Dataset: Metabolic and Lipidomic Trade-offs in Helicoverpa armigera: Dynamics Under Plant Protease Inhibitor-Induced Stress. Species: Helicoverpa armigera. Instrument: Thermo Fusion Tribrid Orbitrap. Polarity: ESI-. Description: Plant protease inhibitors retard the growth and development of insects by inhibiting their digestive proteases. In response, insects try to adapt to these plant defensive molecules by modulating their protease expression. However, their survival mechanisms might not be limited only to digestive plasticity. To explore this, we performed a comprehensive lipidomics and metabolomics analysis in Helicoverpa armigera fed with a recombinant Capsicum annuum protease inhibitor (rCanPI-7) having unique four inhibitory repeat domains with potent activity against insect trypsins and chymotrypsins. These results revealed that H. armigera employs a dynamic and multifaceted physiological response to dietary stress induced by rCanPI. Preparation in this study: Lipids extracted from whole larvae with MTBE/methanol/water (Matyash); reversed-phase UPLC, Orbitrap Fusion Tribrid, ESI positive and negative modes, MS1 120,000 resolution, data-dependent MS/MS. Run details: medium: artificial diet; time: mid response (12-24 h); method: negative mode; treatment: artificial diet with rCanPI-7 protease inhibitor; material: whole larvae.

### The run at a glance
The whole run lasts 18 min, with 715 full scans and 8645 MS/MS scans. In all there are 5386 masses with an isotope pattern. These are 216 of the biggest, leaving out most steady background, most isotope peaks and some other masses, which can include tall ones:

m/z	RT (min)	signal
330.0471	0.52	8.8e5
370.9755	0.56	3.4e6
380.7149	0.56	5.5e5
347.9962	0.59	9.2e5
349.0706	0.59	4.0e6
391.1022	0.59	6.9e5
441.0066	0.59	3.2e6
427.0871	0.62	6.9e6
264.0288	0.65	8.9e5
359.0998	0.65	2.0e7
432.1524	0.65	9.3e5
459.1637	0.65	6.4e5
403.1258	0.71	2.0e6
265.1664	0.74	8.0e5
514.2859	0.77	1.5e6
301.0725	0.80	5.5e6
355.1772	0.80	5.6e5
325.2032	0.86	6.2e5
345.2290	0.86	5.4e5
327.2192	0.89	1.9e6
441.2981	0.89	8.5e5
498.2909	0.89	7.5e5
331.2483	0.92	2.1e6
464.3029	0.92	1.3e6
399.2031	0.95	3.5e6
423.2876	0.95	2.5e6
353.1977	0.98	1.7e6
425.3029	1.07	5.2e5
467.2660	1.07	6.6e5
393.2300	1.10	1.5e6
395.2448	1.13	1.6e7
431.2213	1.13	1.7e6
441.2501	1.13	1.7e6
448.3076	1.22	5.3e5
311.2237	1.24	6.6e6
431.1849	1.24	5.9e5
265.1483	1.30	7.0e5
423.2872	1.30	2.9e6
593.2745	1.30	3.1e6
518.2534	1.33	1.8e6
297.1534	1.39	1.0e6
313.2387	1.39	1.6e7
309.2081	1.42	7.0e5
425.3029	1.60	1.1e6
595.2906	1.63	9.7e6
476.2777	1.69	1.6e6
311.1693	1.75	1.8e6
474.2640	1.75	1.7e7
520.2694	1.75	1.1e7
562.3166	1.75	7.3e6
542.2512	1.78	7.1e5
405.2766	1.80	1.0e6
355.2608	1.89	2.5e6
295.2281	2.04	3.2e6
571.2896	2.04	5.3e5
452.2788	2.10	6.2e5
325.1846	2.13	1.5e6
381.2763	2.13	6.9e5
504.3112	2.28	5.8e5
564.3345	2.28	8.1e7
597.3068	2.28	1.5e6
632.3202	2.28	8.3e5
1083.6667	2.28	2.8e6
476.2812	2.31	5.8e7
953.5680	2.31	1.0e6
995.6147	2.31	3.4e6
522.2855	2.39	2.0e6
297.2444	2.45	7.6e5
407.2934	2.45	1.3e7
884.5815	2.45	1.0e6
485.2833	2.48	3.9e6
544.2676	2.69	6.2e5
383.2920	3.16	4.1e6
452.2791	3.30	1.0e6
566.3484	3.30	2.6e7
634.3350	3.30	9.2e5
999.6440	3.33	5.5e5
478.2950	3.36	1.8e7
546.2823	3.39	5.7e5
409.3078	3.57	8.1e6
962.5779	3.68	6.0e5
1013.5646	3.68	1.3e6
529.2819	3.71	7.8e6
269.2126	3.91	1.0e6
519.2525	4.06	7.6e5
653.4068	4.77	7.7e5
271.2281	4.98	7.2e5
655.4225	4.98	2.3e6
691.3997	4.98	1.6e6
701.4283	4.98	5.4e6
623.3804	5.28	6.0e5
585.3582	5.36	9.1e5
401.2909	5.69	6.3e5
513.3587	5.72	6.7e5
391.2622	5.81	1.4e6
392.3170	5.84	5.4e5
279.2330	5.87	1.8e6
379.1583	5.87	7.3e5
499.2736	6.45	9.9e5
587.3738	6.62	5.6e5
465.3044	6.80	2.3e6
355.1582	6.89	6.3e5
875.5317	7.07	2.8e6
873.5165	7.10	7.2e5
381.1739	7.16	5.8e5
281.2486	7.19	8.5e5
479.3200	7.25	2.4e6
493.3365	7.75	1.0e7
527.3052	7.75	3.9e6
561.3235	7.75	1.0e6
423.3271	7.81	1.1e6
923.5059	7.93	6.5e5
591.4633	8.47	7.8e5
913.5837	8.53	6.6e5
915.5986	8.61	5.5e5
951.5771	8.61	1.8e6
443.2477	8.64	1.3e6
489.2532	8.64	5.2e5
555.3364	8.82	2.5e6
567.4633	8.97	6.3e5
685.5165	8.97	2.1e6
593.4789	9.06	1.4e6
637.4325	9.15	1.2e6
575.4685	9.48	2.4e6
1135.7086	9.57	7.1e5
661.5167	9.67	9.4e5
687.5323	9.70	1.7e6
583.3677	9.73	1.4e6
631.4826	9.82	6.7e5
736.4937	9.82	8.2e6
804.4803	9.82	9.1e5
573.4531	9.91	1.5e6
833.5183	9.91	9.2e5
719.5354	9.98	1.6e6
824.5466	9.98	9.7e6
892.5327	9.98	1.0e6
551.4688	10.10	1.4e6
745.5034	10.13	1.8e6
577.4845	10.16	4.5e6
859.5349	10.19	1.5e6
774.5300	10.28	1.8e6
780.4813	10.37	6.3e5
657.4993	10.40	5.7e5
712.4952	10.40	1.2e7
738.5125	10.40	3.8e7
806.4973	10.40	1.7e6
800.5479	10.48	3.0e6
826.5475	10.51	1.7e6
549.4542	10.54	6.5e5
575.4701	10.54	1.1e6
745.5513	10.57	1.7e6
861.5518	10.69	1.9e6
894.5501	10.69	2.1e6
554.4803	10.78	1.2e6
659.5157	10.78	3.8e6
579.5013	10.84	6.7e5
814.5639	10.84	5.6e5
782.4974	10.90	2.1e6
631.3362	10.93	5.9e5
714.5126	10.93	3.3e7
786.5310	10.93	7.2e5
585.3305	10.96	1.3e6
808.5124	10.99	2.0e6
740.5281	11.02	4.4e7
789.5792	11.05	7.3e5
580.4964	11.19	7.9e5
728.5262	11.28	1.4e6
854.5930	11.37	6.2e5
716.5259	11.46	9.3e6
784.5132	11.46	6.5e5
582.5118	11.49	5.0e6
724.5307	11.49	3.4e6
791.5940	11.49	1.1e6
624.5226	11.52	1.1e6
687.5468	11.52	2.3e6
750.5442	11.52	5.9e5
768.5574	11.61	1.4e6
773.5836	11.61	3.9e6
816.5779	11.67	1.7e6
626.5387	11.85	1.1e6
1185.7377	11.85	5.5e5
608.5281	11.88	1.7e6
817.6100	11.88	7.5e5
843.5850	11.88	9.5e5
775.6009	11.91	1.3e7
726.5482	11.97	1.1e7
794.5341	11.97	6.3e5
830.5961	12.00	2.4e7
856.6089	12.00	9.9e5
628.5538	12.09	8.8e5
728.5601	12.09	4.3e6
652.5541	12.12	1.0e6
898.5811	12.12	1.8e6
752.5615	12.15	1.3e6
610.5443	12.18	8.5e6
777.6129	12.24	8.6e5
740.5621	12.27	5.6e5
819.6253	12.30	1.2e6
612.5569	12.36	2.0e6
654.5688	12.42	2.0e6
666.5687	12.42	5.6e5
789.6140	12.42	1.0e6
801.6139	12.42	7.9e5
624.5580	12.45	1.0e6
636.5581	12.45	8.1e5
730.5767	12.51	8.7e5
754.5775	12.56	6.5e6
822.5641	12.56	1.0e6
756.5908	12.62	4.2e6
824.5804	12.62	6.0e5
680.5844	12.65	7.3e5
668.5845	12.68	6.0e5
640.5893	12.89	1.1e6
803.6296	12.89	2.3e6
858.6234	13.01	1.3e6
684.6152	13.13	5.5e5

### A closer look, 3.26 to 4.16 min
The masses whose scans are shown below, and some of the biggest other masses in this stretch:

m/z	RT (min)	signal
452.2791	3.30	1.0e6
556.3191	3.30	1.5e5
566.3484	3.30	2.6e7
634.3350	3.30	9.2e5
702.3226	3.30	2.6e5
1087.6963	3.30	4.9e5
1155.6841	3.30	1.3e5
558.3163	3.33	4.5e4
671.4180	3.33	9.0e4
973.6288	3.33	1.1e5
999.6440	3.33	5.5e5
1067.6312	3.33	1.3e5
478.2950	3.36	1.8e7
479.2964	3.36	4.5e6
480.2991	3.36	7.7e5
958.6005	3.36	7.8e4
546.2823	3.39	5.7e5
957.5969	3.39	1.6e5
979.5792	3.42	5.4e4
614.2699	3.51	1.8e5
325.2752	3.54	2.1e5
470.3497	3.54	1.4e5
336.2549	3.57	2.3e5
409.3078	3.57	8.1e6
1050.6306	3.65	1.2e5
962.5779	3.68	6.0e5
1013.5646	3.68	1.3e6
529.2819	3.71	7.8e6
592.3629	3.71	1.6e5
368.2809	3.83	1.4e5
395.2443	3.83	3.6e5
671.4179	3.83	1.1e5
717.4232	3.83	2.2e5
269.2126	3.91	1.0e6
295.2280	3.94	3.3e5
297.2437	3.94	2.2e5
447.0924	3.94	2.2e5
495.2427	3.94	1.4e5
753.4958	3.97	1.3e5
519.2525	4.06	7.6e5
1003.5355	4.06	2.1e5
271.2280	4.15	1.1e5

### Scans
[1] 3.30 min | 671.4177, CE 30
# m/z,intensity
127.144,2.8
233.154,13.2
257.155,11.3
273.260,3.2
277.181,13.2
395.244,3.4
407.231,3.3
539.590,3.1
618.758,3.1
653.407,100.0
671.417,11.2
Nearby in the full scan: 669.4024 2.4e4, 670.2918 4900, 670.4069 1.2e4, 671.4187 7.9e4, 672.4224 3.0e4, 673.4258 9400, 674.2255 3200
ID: Ion C39H59O9-; neutral C39H60O9, RDBE 10; structure open.
Fragment ions: m/z 671.417 C39H59O9- precursor | m/z 653.407 C39H57O8- | m/z 277.181 C17H25O3- | m/z 257.155 C17H21O2- | m/z 233.154 C15H21O2-

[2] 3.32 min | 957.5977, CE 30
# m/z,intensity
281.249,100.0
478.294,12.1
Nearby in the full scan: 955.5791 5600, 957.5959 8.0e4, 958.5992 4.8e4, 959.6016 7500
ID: A weak lead: LPE 18:1, C23H46NO7P, [2M-H]-. Another ion of the same compound would help confirm this. (p = 0.52).
Fragment ions: m/z 478.294 C23H45NO7P- | m/z 281.249 C18H33O2-

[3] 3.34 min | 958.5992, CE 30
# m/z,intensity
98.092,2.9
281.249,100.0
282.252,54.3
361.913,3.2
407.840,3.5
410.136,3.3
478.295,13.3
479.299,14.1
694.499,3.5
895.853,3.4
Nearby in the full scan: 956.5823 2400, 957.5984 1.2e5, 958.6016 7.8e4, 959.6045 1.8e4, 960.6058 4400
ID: Best ion formula, uncertain: C46H91N2O14P2-. The selected precursor is its M+1 isotope peak. (p = 0.81)

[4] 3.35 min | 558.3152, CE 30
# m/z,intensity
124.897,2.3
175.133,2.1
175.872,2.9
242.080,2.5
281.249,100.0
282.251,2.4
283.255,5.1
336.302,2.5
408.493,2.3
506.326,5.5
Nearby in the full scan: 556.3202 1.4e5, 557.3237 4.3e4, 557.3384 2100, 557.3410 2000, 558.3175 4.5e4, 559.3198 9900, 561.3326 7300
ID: Probably LPC 18:1, C26H52NO7P, as [M+Cl]-. The selected precursor is its M+2 isotope peak. (p = 0.79)

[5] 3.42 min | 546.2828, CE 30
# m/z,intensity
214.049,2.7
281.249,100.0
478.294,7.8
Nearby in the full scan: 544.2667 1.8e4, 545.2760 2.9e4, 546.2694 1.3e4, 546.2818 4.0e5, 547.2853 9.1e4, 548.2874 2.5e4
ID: Elutes with scan 2, and the two masses fit one molecule, C23H46NO7P, as [2M-H]- there and [M-H+HCOONa]- here. A weak lead: LPE 18:1, C23H46NO7P, [M-H+HCOONa]-. Another ion of the same compound would help confirm this. (p = 0.52).
Fragment ions: m/z 478.294 C23H45NO7P- | m/z 281.249 C18H33O2-

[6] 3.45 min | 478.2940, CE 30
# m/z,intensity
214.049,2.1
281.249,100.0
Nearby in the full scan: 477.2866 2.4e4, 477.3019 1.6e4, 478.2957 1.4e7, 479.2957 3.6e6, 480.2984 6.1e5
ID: Appears at about the same time as scan 2, and together they fit one molecule, C23H46NO7P, as [2M-H]- there and [M-H]- here. A weak lead: LPE 18:1, C23H46NO7P, [M-H]-. (p = 0.56).
Fragment ions: m/z 281.249 C18H33O2-

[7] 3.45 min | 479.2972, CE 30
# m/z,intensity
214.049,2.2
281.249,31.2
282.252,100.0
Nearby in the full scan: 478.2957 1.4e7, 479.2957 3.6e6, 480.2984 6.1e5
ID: The ion is C23H45NO7P-. The selected precursor is its M+1 isotope peak.

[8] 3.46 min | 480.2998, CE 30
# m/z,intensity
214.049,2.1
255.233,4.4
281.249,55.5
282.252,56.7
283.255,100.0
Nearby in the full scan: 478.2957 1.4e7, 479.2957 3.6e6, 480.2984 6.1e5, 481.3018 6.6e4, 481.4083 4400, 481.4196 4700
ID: Probably LPE 18:1, C23H46NO7P, as [M-H]-. The selected precursor is its M+2 isotope peak. (p = 0.89)

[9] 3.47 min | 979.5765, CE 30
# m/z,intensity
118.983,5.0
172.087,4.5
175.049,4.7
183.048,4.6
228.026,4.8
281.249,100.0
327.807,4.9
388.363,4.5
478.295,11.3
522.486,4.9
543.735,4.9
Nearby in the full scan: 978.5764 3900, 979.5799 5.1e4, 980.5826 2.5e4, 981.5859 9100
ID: Appears at about the same time as scan 2, and together they fit one molecule, C23H46NO7P, as [2M-H]- there and [2M+Na-2H]- here. So this ion is probably C46H90N2NaO14P2-.
Fragment ions: m/z 281.249 C18H33O2- | m/z 228.026 C3H12NNaO7P-

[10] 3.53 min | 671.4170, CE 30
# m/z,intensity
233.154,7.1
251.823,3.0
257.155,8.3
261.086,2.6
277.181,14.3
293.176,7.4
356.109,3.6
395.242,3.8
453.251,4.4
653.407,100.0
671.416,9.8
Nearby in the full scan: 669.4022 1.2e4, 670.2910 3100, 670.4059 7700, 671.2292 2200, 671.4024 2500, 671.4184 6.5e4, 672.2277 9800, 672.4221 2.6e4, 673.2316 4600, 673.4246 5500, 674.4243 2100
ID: Neutral losses: H2O to 653.407. Tentative formulas, best first: C33H60N4O8P- 0.31.

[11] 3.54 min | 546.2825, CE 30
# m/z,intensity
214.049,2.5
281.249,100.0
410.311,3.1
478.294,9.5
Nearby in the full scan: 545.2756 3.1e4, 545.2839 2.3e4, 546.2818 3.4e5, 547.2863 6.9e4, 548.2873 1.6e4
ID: This mass peaks at the same time as that of scan 2, and the two masses fit one molecule, C23H46NO7P, as [2M-H]- there and [M-H+HCOONa]- here. A weak lead: LPE 18:1, C23H46NO7P, [M-H+HCOONa]-. Another ion of the same compound would help confirm this. (p = 0.52).
Fragment ions: m/z 478.294 C23H45NO7P- | m/z 281.249 C18H33O2-

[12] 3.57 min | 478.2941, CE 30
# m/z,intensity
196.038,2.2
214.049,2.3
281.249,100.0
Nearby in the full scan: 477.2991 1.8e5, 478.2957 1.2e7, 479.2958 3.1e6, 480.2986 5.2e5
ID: This mass peaks at the same time as that of scan 2, and the two masses fit one molecule, C23H46NO7P, as [2M-H]- there and [M-H]- here. A weak lead: LPE 18:1, C23H46NO7P, [M-H]-. (p = 0.56).
Fragment ions: m/z 281.249 C18H33O2-

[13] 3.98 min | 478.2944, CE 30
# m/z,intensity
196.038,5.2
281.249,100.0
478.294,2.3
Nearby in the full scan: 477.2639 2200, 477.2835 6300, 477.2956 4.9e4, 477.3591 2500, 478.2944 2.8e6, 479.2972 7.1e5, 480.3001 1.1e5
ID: This mass peaks at the same time as that of scan 2, and together they fit one molecule, C23H46NO7P, as [2M-H]- there and [M-H]- here. A weak lead: LPE 18:1, C23H46NO7P, [M-H]-. (p = 0.56).
Fragment ions: m/z 478.294 C23H45NO7P- precursor | m/z 281.249 C18H33O2- | m/z 196.038 C5H11NO5P-

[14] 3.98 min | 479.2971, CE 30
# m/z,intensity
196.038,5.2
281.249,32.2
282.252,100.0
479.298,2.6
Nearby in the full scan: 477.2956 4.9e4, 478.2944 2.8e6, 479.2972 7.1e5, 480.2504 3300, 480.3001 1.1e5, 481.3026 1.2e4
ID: The ion is C23H45NO7P-. The selected precursor is its M+1 isotope peak.

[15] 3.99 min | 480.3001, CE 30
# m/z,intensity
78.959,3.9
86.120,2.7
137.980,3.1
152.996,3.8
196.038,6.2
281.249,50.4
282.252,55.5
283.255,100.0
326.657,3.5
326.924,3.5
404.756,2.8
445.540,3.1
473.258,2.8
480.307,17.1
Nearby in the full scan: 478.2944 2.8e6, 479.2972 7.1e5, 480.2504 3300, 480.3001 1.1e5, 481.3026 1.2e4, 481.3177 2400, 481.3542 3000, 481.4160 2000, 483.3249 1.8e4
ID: A weak lead: LPE 18:1, C23H46NO7P, [M-H]-. The selected precursor is its M+2 isotope peak. (p = 0.52)

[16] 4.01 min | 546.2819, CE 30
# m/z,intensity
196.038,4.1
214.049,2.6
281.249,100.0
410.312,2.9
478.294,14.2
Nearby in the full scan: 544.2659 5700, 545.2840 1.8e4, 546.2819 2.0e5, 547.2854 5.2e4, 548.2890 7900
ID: This mass peaks at the same time as that of scan 2, and the two masses fit one molecule, C23H46NO7P, as [2M-H]- there and [M-H+HCOONa]- here. A weak lead: LPE 18:1, C23H46NO7P, [M-H+HCOONa]-. Another ion of the same compound would help confirm this. (p = 0.51).
Fragment ions: m/z 281.249 C18H33O2-

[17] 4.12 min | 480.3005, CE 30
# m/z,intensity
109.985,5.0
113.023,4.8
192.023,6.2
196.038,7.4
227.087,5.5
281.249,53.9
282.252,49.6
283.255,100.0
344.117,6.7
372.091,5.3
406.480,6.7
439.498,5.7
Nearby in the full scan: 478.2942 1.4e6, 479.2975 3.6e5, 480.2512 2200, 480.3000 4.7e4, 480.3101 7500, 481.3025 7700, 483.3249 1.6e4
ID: A weak lead: LPE 18:1, C23H46NO7P, [M-H]-. The selected precursor is its M+2 isotope peak. (p = 0.52)

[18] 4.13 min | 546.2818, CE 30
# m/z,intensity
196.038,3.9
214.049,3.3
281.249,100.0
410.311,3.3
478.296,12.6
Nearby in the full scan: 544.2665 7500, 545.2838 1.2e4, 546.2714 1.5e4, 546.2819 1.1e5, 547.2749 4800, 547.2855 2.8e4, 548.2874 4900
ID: This mass peaks at the same time as that of scan 2, and together they fit one molecule, C23H46NO7P, as [2M-H]- there and [M-H+HCOONa]- here. Probably LPE 18:1, C23H46NO7P, as [M-H+HCOONa]-. Another ion of the same compound would help confirm this. (p = 0.88).
Fragment ions: m/z 478.296 C23H45NO7P- | m/z 281.249 C18H33O2-

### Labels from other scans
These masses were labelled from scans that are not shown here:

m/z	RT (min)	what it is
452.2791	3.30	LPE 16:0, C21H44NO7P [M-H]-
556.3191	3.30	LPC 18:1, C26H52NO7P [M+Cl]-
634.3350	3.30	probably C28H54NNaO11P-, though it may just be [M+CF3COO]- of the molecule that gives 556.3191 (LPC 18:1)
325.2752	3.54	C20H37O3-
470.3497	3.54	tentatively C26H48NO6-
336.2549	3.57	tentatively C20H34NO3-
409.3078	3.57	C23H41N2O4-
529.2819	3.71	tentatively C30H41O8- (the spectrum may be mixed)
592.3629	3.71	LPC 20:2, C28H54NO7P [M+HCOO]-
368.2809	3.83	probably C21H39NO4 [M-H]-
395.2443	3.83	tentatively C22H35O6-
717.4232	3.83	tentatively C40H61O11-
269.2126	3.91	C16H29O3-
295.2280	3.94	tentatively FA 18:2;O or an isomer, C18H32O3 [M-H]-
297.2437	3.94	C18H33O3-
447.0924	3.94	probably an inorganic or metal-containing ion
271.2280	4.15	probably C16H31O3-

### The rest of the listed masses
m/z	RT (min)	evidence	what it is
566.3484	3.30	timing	probably [M+HCOO]- of the molecule that gives 556.3191 (LPC 18:1)
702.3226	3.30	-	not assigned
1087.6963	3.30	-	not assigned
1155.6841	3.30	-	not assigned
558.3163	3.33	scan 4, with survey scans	probably an isotope peak of 556.3191
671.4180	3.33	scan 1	C39H59O9-
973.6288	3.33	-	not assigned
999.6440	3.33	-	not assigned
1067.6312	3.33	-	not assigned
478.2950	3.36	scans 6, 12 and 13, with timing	probably [M-H]- of the molecule that gives 546.2823 (likely LPE 18:1)
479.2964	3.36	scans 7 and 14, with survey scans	probably an isotope peak of 478.2950
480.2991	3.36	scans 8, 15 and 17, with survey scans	probably an isotope peak of 478.2950
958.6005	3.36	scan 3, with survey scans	probably an isotope peak of 957.5969
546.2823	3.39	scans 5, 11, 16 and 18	likely LPE 18:1, C23H46NO7P [M-H+HCOONa]-
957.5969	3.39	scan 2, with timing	probably [2M-H]- of the molecule that gives 546.2823 (likely LPE 18:1)
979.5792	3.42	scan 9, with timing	probably [2M+Na-2H]- of the molecule that gives 546.2823 (likely LPE 18:1)
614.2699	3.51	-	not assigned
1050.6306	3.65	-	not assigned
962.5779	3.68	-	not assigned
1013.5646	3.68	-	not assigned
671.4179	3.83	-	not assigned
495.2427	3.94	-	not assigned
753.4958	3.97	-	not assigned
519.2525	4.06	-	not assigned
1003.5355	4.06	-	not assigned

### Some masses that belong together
- At 3.30 min, 2 masses probably come from one molecule, LPC 18:1 (C26H52NO7P): 556.3191 [M+Cl]- and 566.3484 [M+HCOO]-.
- At 3.39 min, 4 masses probably come from one molecule, likely LPE 18:1 (C23H46NO7P): 546.2823 [M-H+HCOONa]-, 478.2950 [M-H]-, 957.5969 [2M-H]- and 979.5792 [2M+Na-2H]-.